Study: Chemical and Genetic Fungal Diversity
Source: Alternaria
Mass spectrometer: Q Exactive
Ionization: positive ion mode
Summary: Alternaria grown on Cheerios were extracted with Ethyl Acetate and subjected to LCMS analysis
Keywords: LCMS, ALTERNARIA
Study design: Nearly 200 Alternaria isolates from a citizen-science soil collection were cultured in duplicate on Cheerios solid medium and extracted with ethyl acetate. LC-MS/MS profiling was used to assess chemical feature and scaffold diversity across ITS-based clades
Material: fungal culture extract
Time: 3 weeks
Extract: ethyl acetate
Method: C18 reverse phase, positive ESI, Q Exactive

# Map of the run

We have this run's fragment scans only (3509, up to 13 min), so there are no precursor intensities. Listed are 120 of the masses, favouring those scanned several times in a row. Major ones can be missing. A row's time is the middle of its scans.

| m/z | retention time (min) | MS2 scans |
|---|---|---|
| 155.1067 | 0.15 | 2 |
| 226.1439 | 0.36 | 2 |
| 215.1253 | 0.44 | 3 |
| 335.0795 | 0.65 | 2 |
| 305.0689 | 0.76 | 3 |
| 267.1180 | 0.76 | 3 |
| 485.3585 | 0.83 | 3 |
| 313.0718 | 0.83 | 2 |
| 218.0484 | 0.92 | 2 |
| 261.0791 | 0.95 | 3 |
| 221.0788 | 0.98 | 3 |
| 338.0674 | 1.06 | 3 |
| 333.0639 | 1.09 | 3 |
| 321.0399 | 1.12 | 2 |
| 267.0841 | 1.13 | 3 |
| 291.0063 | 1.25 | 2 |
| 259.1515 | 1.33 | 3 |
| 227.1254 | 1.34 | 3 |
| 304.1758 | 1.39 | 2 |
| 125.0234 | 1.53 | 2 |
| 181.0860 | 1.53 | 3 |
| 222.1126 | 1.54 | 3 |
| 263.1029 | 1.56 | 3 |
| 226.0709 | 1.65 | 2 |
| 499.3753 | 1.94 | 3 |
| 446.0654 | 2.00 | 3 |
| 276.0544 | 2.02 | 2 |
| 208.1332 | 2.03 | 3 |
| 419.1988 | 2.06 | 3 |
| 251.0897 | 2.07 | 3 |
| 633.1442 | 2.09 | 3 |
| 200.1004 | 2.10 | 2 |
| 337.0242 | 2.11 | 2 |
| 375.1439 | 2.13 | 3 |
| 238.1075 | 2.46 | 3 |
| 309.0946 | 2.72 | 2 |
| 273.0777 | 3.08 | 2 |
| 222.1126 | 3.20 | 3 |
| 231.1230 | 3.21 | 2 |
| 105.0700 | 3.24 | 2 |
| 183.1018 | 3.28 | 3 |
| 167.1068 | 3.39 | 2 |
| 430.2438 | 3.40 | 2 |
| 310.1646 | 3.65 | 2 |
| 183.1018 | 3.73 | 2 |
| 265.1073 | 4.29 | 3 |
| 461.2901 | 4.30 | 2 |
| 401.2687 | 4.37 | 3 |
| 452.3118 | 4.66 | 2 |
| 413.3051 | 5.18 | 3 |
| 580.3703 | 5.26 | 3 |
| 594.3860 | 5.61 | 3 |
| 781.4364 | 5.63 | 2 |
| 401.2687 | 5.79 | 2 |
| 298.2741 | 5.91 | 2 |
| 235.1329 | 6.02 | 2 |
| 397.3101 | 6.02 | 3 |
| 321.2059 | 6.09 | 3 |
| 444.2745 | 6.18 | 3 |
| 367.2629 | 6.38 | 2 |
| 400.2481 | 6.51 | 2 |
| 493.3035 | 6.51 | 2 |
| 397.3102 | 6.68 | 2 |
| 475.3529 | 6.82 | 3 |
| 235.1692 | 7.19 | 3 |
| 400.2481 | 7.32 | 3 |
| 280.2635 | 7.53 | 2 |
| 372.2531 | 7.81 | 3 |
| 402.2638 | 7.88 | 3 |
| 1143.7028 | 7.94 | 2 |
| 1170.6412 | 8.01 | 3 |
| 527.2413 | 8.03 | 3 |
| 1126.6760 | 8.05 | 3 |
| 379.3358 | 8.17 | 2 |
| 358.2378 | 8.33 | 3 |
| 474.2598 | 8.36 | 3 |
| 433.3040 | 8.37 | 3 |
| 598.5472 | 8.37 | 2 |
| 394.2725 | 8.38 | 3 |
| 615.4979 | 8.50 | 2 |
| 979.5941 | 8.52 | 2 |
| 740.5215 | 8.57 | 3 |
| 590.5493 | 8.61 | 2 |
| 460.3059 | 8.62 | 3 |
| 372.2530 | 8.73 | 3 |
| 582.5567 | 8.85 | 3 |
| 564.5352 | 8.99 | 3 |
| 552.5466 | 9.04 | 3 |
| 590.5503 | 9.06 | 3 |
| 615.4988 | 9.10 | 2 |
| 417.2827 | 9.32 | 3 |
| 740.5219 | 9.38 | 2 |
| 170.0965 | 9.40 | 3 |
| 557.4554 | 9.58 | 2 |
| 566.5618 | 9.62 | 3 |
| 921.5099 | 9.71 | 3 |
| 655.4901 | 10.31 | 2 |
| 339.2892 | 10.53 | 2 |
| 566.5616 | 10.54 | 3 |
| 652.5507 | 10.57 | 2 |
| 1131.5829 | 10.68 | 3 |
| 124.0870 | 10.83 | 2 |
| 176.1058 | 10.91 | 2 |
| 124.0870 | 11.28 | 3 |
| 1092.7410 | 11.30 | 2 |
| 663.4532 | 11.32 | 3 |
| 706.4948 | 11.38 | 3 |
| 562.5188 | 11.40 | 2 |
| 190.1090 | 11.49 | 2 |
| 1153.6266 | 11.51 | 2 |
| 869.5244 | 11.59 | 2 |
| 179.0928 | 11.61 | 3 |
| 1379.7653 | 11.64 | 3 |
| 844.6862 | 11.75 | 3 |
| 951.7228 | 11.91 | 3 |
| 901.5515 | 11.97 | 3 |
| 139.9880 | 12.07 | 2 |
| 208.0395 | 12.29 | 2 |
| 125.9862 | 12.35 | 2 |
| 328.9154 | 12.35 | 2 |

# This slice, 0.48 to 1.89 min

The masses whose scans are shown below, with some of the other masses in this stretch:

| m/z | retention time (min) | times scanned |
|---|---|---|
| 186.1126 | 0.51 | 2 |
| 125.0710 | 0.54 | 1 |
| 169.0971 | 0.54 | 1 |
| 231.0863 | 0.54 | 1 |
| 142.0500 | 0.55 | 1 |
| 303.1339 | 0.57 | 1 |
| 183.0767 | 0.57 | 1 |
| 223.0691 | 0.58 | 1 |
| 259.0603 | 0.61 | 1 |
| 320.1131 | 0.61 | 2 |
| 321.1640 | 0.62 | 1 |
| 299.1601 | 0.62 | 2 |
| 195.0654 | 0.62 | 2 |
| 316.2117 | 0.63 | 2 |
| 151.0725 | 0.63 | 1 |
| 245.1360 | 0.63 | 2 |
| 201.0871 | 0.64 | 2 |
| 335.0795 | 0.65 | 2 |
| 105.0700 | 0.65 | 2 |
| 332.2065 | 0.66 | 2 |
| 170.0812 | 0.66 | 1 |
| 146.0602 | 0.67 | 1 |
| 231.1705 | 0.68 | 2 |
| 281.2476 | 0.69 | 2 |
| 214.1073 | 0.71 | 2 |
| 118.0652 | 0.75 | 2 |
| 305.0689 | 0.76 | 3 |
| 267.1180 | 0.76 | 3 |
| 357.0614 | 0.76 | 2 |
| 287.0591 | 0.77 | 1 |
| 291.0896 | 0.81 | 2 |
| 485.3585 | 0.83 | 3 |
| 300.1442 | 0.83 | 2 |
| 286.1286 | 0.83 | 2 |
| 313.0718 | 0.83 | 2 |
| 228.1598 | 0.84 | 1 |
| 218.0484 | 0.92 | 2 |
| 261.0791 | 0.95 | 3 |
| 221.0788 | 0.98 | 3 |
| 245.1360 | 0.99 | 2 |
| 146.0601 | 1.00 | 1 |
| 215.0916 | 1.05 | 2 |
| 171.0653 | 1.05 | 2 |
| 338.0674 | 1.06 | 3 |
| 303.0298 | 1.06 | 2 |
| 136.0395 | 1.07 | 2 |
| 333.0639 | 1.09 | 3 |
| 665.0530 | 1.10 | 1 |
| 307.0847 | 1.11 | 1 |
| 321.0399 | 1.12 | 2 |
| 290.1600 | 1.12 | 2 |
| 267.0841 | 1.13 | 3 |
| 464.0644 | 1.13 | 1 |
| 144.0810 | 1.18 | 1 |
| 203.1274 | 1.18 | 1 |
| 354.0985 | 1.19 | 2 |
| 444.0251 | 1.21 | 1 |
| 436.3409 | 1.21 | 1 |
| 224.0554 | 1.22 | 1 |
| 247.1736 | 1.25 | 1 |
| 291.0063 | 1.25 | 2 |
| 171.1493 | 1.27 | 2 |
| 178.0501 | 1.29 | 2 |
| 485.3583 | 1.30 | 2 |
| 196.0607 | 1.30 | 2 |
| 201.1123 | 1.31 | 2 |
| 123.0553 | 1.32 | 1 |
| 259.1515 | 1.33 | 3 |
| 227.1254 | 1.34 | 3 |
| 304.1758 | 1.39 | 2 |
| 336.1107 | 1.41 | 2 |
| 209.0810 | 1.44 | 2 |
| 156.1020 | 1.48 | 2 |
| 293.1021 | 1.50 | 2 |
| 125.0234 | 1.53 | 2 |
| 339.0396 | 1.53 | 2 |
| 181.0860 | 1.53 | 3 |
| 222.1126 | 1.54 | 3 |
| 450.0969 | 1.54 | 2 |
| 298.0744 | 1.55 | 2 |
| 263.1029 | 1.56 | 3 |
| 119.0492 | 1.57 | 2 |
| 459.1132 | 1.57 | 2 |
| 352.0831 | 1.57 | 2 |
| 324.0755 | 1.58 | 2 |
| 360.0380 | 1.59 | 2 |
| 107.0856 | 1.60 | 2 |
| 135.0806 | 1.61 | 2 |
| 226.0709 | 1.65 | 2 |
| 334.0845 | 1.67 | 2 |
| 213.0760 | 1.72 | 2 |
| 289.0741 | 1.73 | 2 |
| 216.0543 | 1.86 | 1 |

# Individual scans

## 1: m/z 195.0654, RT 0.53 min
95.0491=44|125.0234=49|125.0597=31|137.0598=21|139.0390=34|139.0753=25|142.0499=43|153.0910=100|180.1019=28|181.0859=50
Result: Ion C10H11O4+, likely [M+H]+ of C10H10O4; structure open.
Peaks:
  139.0753 C8H11O2+ (loss of C2O2)
  139.0390 C7H7O3+ (loss of C3H4O)
  137.0598 C8H9O2+ (loss of C2H2O2)
  125.0597 C7H9O2+ (loss of C3H2O2)
  125.0234 C6H5O3+ (loss of C4H6O)
  95.0491 C6H7O+

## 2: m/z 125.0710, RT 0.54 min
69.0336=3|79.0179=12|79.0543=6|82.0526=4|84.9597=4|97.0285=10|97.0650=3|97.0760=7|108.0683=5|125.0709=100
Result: Ion C6H9N2O+, likely [M+H]+ of C6H8N2O; structure open.
Peaks:
  125.0709 C6H9N2O+ precursor
  108.0683 C6H8N2+•
  97.0760 C5H9N2+ (loss of CO)
  79.0179 C5H3O+ (loss of CH6N2)
  69.0336 C4H5O+ (loss of C2H4N2)

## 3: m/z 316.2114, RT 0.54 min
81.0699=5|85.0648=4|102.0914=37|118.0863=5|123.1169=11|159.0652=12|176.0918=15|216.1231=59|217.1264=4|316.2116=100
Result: [M+H]+ of C16H29NO5; best candidate, uncertain: COC(=O)CCC(=O)OCCN1C(C)(C)CC(O)CC1(C)C.
Peaks:
  316.2116 C16H30NO5+ precursor
  216.1231 C10H18NO4+
  176.0918 C7H14NO4+
  159.0652 C7H11O4+
  123.1169 C9H15+
  118.0863 C5H12NO2+
  102.0914 C5H12NO+
  85.0648 C5H9O+
  81.0699 C6H9+
Chance of each structure for C16H29NO5 [M+H]+:
  COC(=O)CCC(=O)OCCN1C(C)(C)CC(O)CC1(C)C (62%)
  C=C(CC(=O)OC)OOCCN1C(C)(C)CC(O)CC1(C)C (6%)
  COC(=O)CCC(=O)OCCN1C(C)(C)CCC(O)C1(C)C (3%)
  none of these (29%)

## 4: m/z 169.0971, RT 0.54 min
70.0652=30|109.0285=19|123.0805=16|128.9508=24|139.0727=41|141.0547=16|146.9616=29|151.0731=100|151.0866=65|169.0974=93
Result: Best ion formula, uncertain: C8H13N2O2+.

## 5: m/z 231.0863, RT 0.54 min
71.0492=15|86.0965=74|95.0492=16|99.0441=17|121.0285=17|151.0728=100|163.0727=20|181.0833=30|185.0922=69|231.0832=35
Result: Neutral losses: C5H8O4 to 99.0441. By mass alone: 99.0441 C5H7O2+, 95.0492 C6H7O+, 71.0492 C4H7O+.

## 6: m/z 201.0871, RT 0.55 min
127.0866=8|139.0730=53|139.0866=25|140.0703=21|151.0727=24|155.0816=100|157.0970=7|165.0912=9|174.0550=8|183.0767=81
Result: Ion C8H13N2O4+, likely [M+H]+ of C8H12N2O4; structure open.
Peaks:
  183.0767 C8H11N2O3+ (loss of H2O)
  157.0970 C7H13N2O2+ (loss of CO2)
  155.0816 C7H11N2O2+ (loss of CH2O2)
  140.0703 C7H10NO2+ (loss of CH3NO2)
  139.0866 C7H11N2O+ (loss of CH2O3)
  127.0866 C6H11N2O+ (loss of C2H2O3)

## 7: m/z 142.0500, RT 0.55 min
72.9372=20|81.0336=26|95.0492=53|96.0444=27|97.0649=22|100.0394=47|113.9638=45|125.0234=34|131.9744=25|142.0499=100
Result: Composition C6H8NO3+; not identified further. This scan alone may not settle the call.

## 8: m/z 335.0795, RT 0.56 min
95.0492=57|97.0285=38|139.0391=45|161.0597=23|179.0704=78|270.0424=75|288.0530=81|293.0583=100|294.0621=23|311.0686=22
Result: Likely metal adduct ion.

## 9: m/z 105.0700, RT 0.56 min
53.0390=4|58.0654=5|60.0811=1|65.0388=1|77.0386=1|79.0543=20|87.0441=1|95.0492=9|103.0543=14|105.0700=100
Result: Composition C8H9+; not identified further.

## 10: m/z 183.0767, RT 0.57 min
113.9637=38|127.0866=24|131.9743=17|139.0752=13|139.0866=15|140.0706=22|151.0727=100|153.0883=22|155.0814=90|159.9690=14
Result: Comes out with scan 6, and the two masses fit one molecule, C8H12N2O4, as [M+H]+ there and [M+H-H2O]+ here. That would make the ion C8H11N2O3+.

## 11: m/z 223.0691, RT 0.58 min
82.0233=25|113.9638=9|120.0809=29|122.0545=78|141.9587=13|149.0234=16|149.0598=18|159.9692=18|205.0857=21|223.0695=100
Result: Appears at about the same time as scan 6, and together they fit one molecule, C8H12N2O4, as [M+H]+ there and [M+Na]+ here. That would make the ion C8H12N2NaO4+.

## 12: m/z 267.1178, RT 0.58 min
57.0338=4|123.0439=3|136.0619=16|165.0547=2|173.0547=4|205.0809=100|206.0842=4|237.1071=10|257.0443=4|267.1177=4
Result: Ion C8H16N6NaO3+, likely [M+Na]+ of C8H16N6O3; structure open.
Peaks:
  267.1177 C8H16N6NaO3+ precursor
  237.1071 C7H14N6NaO2+ (loss of CH2O)
  205.0809 C6H10N6NaO+ (loss of C2H6O2)
  136.0619 C5H6N5+
Chance of each structure for C8H16N6O3 [M+Na]+:
  COCN(COC)c1nc(N)nc(NCO)n1 (47%)
  COCNc1nc(NCO)nc(NCOC)n1 (10%)
  COCNc1nc(N)nc(N(CO)COC)n1 (5%)
  none of these (38%)

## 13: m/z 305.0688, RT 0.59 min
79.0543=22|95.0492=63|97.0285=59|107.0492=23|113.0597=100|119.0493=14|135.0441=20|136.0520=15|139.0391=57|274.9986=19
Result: Best ion formula, uncertain: C12H17O7S+. Another ion of the same compound would help confirm this.
Peaks:
  139.0391 C7H7O3+
  136.0520 C8H8O2+•
  135.0441 C8H7O2+
  119.0493 C8H7O+
  113.0597 C6H9O2+
  107.0492 C7H7O+
  97.0285 C5H5O2+
  95.0492 C6H7O+
  79.0543 C6H7+

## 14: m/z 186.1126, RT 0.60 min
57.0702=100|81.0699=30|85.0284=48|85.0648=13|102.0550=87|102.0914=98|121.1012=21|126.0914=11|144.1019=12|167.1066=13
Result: Ion C9H16NO3+, likely [M+H]+ of C9H15NO3; structure open.
Peaks:
  144.1019 C7H14NO2+ (loss of C2H2O)
  126.0914 C7H12NO+ (loss of C2H4O2)
  102.0914 C5H12NO+ (loss of C4H4O2)
  102.0550 C4H8NO2+ (loss of C5H8O)
  85.0648 C5H9O+
  85.0284 C4H5O2+
  81.0699 C6H9+
  57.0702 C4H9+
Chance of each structure for C9H15NO3 [M+H]+:
  CC(=O)CC(=O)NC(=O)CC(C)C (in silico) (7%)
  2-methyl-N-(3-oxobutanoyl)butanamide, CCC(C)C(=O)NC(=O)CC(C)=O (6%)
  N-(3-oxobutanoyl)pentanamide, CCCCC(=O)NC(=O)CC(C)=O (4%)
  none of these (83%)

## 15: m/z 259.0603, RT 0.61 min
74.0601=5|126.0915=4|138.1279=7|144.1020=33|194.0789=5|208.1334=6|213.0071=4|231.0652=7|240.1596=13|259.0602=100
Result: Composition C14H11O5+; not identified further. This scan alone may not settle the call.

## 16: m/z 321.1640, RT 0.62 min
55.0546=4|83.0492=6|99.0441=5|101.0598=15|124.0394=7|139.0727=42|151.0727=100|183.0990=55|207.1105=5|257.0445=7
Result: By mass alone: 124.0394 C6H6NO2+, 101.0598 C5H9O2+, 83.0492 C5H7O+.

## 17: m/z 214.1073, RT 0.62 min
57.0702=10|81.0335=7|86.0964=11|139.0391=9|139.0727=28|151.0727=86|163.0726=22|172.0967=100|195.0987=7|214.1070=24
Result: Ion C10H16NO4+, likely [M+H]+ of C10H15NO4; structure open.

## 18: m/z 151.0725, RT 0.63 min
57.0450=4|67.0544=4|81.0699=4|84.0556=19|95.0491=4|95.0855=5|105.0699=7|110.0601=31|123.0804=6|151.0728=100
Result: By mass alone: 110.0601 C6H8NO+, 95.0855 C7H11+, 95.0491 C6H7O+, 84.0556 C3H6N3+, 81.0699 C6H9+, 67.0544 C5H7+, 57.0450 C2H5N2+.

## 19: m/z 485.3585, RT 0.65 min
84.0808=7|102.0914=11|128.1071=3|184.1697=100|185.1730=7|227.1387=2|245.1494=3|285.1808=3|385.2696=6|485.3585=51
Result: Best ion formula, uncertain: C26H49N2O6+.
Peaks:
  485.3585 C26H49N2O6+ precursor
  385.2696 C20H37N2O5+
  184.1697 C11H22NO+
  102.0914 C5H12NO+
  84.0808 C5H10N+
Chance of each structure for C26H48N2O6 [M+H]+:
  CC1(C)CC(O)CC(C)(C)N1CCOC(=O)CCC(=O)OCCN1C(C)(C)CC(O)CC1(C)C (in silico) (16%)
  none of these (84%)

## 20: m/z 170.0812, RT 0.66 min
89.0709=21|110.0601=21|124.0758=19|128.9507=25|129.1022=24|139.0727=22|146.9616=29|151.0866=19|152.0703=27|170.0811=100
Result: Composition C8H12NO3+; not identified further.
Peaks:
  170.0811 C8H12NO3+ precursor
  152.0703 C8H10NO2+ (loss of H2O)
  124.0758 C7H10NO+ (loss of CH2O2)
  110.0601 C6H8NO+ (loss of C2H4O2)
Chance of each structure for C8H11NO3 [M+H]+:
  6-hydroxydopamine, NCCc1cc(O)c(O)cc1O (7%)
  5-carbamoylbicyclo[3.1.0]hexane-2-carboxylic acid, NC(=O)C12CCC(C(=O)O)C1C2 (4%)
  Norepinephrine, NCC(O)c1ccc(O)c(O)c1 (3%)
  none of these (86%)

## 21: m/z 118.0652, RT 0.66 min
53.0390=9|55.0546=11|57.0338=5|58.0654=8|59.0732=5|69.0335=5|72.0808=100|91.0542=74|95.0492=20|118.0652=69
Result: Best ion formula, uncertain: C8H8N+.

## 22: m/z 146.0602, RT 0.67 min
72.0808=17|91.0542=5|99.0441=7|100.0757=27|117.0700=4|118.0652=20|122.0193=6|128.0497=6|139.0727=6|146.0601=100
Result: Best ion formula, uncertain: C9H8NO+.

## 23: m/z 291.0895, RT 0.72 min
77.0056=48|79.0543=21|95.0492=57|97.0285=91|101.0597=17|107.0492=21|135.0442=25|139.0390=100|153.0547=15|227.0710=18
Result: Ion C12H19O6S+, likely [M+H]+ of C12H18O6S; structure open.
Peaks:
  153.0547 C8H9O3+
  139.0390 C7H7O3+
  135.0442 C8H7O2+
  107.0492 C7H7O+
  101.0597 C5H9O2+
  97.0285 C5H5O2+
  95.0492 C6H7O+
  79.0543 C6H7+
  77.0056 C2H5OS+

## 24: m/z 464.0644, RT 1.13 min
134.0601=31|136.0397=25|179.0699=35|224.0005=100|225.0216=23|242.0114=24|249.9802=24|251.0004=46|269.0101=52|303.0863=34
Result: Unknown.

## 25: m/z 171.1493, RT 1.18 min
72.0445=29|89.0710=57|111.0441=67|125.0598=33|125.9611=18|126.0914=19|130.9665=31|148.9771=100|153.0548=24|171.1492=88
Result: Composition C9H19N2O+; not identified further. This scan alone may not settle the call. Much of the strong signal is not assigned to this ion.

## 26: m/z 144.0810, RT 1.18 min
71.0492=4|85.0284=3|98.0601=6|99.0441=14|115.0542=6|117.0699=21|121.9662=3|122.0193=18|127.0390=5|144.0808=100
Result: Best ion formula, uncertain: C10H10N+. This spectrum alone may not be enough to confirm it.

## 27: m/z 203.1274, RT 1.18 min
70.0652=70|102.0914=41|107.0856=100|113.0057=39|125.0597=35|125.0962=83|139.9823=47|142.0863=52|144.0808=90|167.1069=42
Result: Neutral losses: 2 H2O to 167.1069. By mass alone: 144.0808 C10H10N+, 142.0863 C7H12NO2+, 125.0962 C8H13O+, 70.0652 C4H8N+.

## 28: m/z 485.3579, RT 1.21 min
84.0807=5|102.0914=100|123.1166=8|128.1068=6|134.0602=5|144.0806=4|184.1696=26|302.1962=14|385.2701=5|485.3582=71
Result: Likely CC1(C)CC(OC(=O)CCC(=O)OC2CC(C)(C)N(CCO)C(C)(C)C2)CC(C)(C)N1CCO (C26H48N2O6, [M+H]+).
Peaks:
  485.3582 C26H49N2O6+ precursor
  385.2701 C20H37N2O5+
  302.1962 C15H28NO5+ (piece *OC(=O)CCC(=O)OC1CC(C)(C)N(CCO)C(C)(C)C1)
  184.1696 C11H22NO+ (piece *C1CC(C)(C)N(CCO)C(C)(C)C1)
  134.0602 C8H8NO+
  128.1068 C7H14NO+
  123.1166 C9H15+
  102.0914 C5H12NO+
  84.0807 C5H10N+ tetrahydropyridinium (piperidine type)
Chance of each structure for C26H48N2O6 [M+H]+:
  CC1(C)CC(OC(=O)CCC(=O)OC2CC(C)(C)N(CCO)C(C)(C)C2)CC(C)(C)N1CCO (71%)
  CCON1C(C)(C)CC(OC(=O)CCC(=O)OC2CC(C)(C)N(OCC)C(C)(C)C2)CC1(C)C (4%)
  none of these (25%)

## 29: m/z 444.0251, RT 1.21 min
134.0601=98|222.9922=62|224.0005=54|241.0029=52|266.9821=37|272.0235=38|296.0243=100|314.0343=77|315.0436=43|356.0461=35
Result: Formula candidates: C18H16Cl2NO8+ 0.49.

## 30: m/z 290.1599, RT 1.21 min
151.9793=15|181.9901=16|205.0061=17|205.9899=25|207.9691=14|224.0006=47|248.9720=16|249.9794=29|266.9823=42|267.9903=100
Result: Composition C13H24NO6+; not identified further. This scan alone may not settle the call. Much of the strong signal is not assigned to this ion.

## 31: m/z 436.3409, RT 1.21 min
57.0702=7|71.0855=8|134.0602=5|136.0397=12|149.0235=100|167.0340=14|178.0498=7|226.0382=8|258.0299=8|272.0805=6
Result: Ion C26H46NO4+, likely [M+NH4]+ of C26H42O4; structure open.
Peaks:
  178.0498 C9H8NO3+
  167.0340 C8H7O4+
  149.0235 C8H5O3+
  71.0855 C5H11+
  57.0702 C4H9+
Chance of each structure for C26H42O4 [M+NH4]+:
  Dinonyl phthalate, CCCCCCCCCOC(=O)c1ccccc1C(=O)OCCCCCCCCC (11%)
  Octyl decyl phthalate, CCCCCCCCCCOC(=O)c1ccccc1C(=O)OCCCCCCCC (5%)
  1-O-heptyl 2-O-undecyl benzene-1,2-dicarboxylate, CCCCCCCCCCCOC(=O)c1ccccc1C(=O)OCCCCCCC (4%)
  bis(2-ethylheptyl) benzene-1,2-dicarboxylate, CCCCCC(CC)COC(=O)c1ccccc1C(=O)OCC(CC)CCCCC (3%)
  none of these (77%)

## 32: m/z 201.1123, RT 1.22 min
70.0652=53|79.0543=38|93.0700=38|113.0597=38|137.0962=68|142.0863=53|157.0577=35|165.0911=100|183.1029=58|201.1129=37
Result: Neutral losses: H2O to 183.1029, 2 H2O to 165.0911, CH2O2 + H2O to 137.0962. By mass alone: 142.0863 C7H12NO2+, 137.0962 C9H13O+, 113.0597 C6H9O2+, 93.0700 C7H9+, 79.0543 C6H7+, 70.0652 C4H8N+.

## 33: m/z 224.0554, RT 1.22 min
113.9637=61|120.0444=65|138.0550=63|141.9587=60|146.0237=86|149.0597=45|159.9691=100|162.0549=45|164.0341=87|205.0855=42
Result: Composition C10H10NO5+; not identified further.
Peaks:
  164.0341 C8H6NO3+ (loss of C2H4O2)
  162.0549 C9H8NO2+ (loss of CH2O3)
  149.0597 C9H9O2+ (loss of CHNO3)
  138.0550 C7H8NO2+ (loss of C3H2O3)
  120.0444 C7H6NO+

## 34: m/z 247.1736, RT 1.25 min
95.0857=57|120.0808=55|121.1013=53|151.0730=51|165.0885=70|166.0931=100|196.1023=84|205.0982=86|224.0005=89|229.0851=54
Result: Unassigned.

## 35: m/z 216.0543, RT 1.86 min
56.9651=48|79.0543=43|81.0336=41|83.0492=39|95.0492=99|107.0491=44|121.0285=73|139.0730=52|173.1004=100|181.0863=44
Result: By mass alone: 107.0491 C7H7O+, 95.0492 C6H7O+, 83.0492 C5H7O+, 81.0336 C5H5O+, 79.0543 C6H7+.

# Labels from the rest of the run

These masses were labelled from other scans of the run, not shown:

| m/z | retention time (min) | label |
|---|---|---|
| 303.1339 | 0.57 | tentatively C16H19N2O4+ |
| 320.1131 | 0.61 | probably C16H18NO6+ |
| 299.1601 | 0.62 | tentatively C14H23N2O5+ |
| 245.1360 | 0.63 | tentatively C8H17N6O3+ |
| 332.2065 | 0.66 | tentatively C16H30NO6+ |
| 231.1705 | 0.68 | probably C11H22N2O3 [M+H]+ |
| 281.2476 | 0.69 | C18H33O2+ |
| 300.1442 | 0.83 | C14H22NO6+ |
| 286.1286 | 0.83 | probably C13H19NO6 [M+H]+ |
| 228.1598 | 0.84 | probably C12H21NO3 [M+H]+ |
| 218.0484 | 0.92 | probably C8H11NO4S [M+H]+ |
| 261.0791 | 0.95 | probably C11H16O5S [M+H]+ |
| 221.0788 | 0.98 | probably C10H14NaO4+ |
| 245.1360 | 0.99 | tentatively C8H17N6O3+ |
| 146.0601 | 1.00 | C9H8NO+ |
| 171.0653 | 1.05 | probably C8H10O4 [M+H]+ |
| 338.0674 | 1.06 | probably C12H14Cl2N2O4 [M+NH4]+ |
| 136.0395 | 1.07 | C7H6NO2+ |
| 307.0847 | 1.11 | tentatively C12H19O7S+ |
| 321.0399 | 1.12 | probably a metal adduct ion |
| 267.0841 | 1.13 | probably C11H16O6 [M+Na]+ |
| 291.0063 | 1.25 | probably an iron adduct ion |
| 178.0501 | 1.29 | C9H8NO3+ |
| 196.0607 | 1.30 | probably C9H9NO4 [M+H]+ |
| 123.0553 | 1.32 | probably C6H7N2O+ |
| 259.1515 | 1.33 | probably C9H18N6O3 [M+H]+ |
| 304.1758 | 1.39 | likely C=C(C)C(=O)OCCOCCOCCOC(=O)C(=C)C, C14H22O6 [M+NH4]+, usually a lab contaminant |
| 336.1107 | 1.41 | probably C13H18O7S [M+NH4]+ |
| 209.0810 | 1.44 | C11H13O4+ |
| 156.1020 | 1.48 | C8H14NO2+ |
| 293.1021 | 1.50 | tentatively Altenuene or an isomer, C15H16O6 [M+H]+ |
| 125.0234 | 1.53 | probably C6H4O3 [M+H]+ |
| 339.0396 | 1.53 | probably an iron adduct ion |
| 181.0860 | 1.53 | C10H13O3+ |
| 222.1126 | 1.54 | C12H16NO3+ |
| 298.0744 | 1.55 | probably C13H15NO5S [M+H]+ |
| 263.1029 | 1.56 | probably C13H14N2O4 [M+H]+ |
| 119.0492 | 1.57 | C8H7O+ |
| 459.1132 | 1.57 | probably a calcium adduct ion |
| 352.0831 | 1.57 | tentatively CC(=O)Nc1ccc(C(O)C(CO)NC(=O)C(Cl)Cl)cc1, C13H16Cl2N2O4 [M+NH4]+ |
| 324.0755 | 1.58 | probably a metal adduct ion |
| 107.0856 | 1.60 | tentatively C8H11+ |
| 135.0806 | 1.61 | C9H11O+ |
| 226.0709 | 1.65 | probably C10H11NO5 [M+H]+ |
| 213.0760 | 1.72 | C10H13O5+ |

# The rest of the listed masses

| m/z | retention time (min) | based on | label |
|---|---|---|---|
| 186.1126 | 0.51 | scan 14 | probably C9H15NO3 [M+H]+ |
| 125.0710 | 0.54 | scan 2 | probably C6H8N2O [M+H]+ |
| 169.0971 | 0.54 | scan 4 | tentatively C8H13N2O2+ |
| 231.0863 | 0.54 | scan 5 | unknown |
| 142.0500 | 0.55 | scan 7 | probably C6H8NO3+ |
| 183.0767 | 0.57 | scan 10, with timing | probably [M+H-H2O]+ of the molecule that gives 201.0871 (C8H12N2O4) |
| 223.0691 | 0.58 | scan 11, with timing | probably [M+Na]+ of the molecule that gives 201.0871 (C8H12N2O4) |
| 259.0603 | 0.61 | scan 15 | probably C14H11O5+ |
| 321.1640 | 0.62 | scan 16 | unknown |
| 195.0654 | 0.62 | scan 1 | probably C10H10O4 [M+H]+ |
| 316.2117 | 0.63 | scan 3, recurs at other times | tentatively COC(=O)CCC(=O)OCCN1C(C)(C)CC(O)CC1(C)C, C16H29NO5 [M+H]+, usually a lab contaminant (perhaps background, or a peak's tail) |
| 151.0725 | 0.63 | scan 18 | unknown |
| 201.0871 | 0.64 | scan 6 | probably C8H12N2O4 [M+H]+ |
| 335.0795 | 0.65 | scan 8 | probably a metal adduct ion |
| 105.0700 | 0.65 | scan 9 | probably C8H9+ |
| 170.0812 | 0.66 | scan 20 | C8H12NO3+ |
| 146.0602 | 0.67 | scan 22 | tentatively C9H8NO+ |
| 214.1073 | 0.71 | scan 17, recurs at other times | probably C10H15NO4 [M+H]+ (perhaps background, or a peak's tail) |
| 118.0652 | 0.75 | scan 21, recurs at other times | tentatively C8H8N+ (perhaps background, or a peak's tail) |
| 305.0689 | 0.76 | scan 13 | tentatively C12H17O7S+ |
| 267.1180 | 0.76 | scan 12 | probably C8H16N6O3 [M+Na]+ |
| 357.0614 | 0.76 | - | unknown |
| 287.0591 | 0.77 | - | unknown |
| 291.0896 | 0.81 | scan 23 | probably C12H18O6S [M+H]+ |
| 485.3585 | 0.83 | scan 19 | tentatively C26H49N2O6+ |
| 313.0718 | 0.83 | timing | probably [M+Na]+ of the molecule that gives 291.0896 (C12H18O6S) |
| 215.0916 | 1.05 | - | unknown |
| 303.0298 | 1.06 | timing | probably [M+H-H2O]+ of the molecule that gives 338.0674 (C12H14Cl2N2O4) |
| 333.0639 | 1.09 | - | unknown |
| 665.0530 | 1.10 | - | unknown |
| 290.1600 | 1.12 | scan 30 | probably C13H24NO6+ (the spectrum may be mixed) |
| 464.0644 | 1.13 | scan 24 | unknown |
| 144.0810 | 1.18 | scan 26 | tentatively C10H10N+ |
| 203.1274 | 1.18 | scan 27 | unknown |
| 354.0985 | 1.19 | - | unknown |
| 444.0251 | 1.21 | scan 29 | unknown |
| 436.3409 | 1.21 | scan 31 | probably C26H42O4 [M+NH4]+ |
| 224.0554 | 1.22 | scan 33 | C10H10NO5+ |
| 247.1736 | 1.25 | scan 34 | unknown |
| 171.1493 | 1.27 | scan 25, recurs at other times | probably C9H19N2O+ (the spectrum may be mixed) (perhaps background, or a peak's tail) |
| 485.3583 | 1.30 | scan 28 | likely CC1(C)CC(OC(=O)CCC(=O)OC2CC(C)(C)N(CCO)C(C)(C)C2)CC(C)(C)N1CCO, C26H48N2O6 [M+H]+, usually a lab contaminant |
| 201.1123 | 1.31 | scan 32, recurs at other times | unknown (perhaps background, or a peak's tail) |
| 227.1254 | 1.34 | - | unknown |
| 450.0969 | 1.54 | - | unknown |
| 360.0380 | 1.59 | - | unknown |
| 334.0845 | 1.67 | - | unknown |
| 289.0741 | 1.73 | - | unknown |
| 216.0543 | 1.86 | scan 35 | unknown |

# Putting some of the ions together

- At 0.64 min, 3 masses probably come from one molecule, C8H12N2O4: 201.0871 [M+H]+, 223.0691 [M+Na]+ and 183.0767 [M+H-H2O]+.
- At 0.81 min, 2 masses probably come from one molecule, C12H18O6S: 291.0896 [M+H]+ and 313.0718 [M+Na]+.
- At 1.06 min, 2 masses probably come from one molecule, C12H14Cl2N2O4: 338.0674 [M+NH4]+ and 303.0298 [M+H-H2O]+.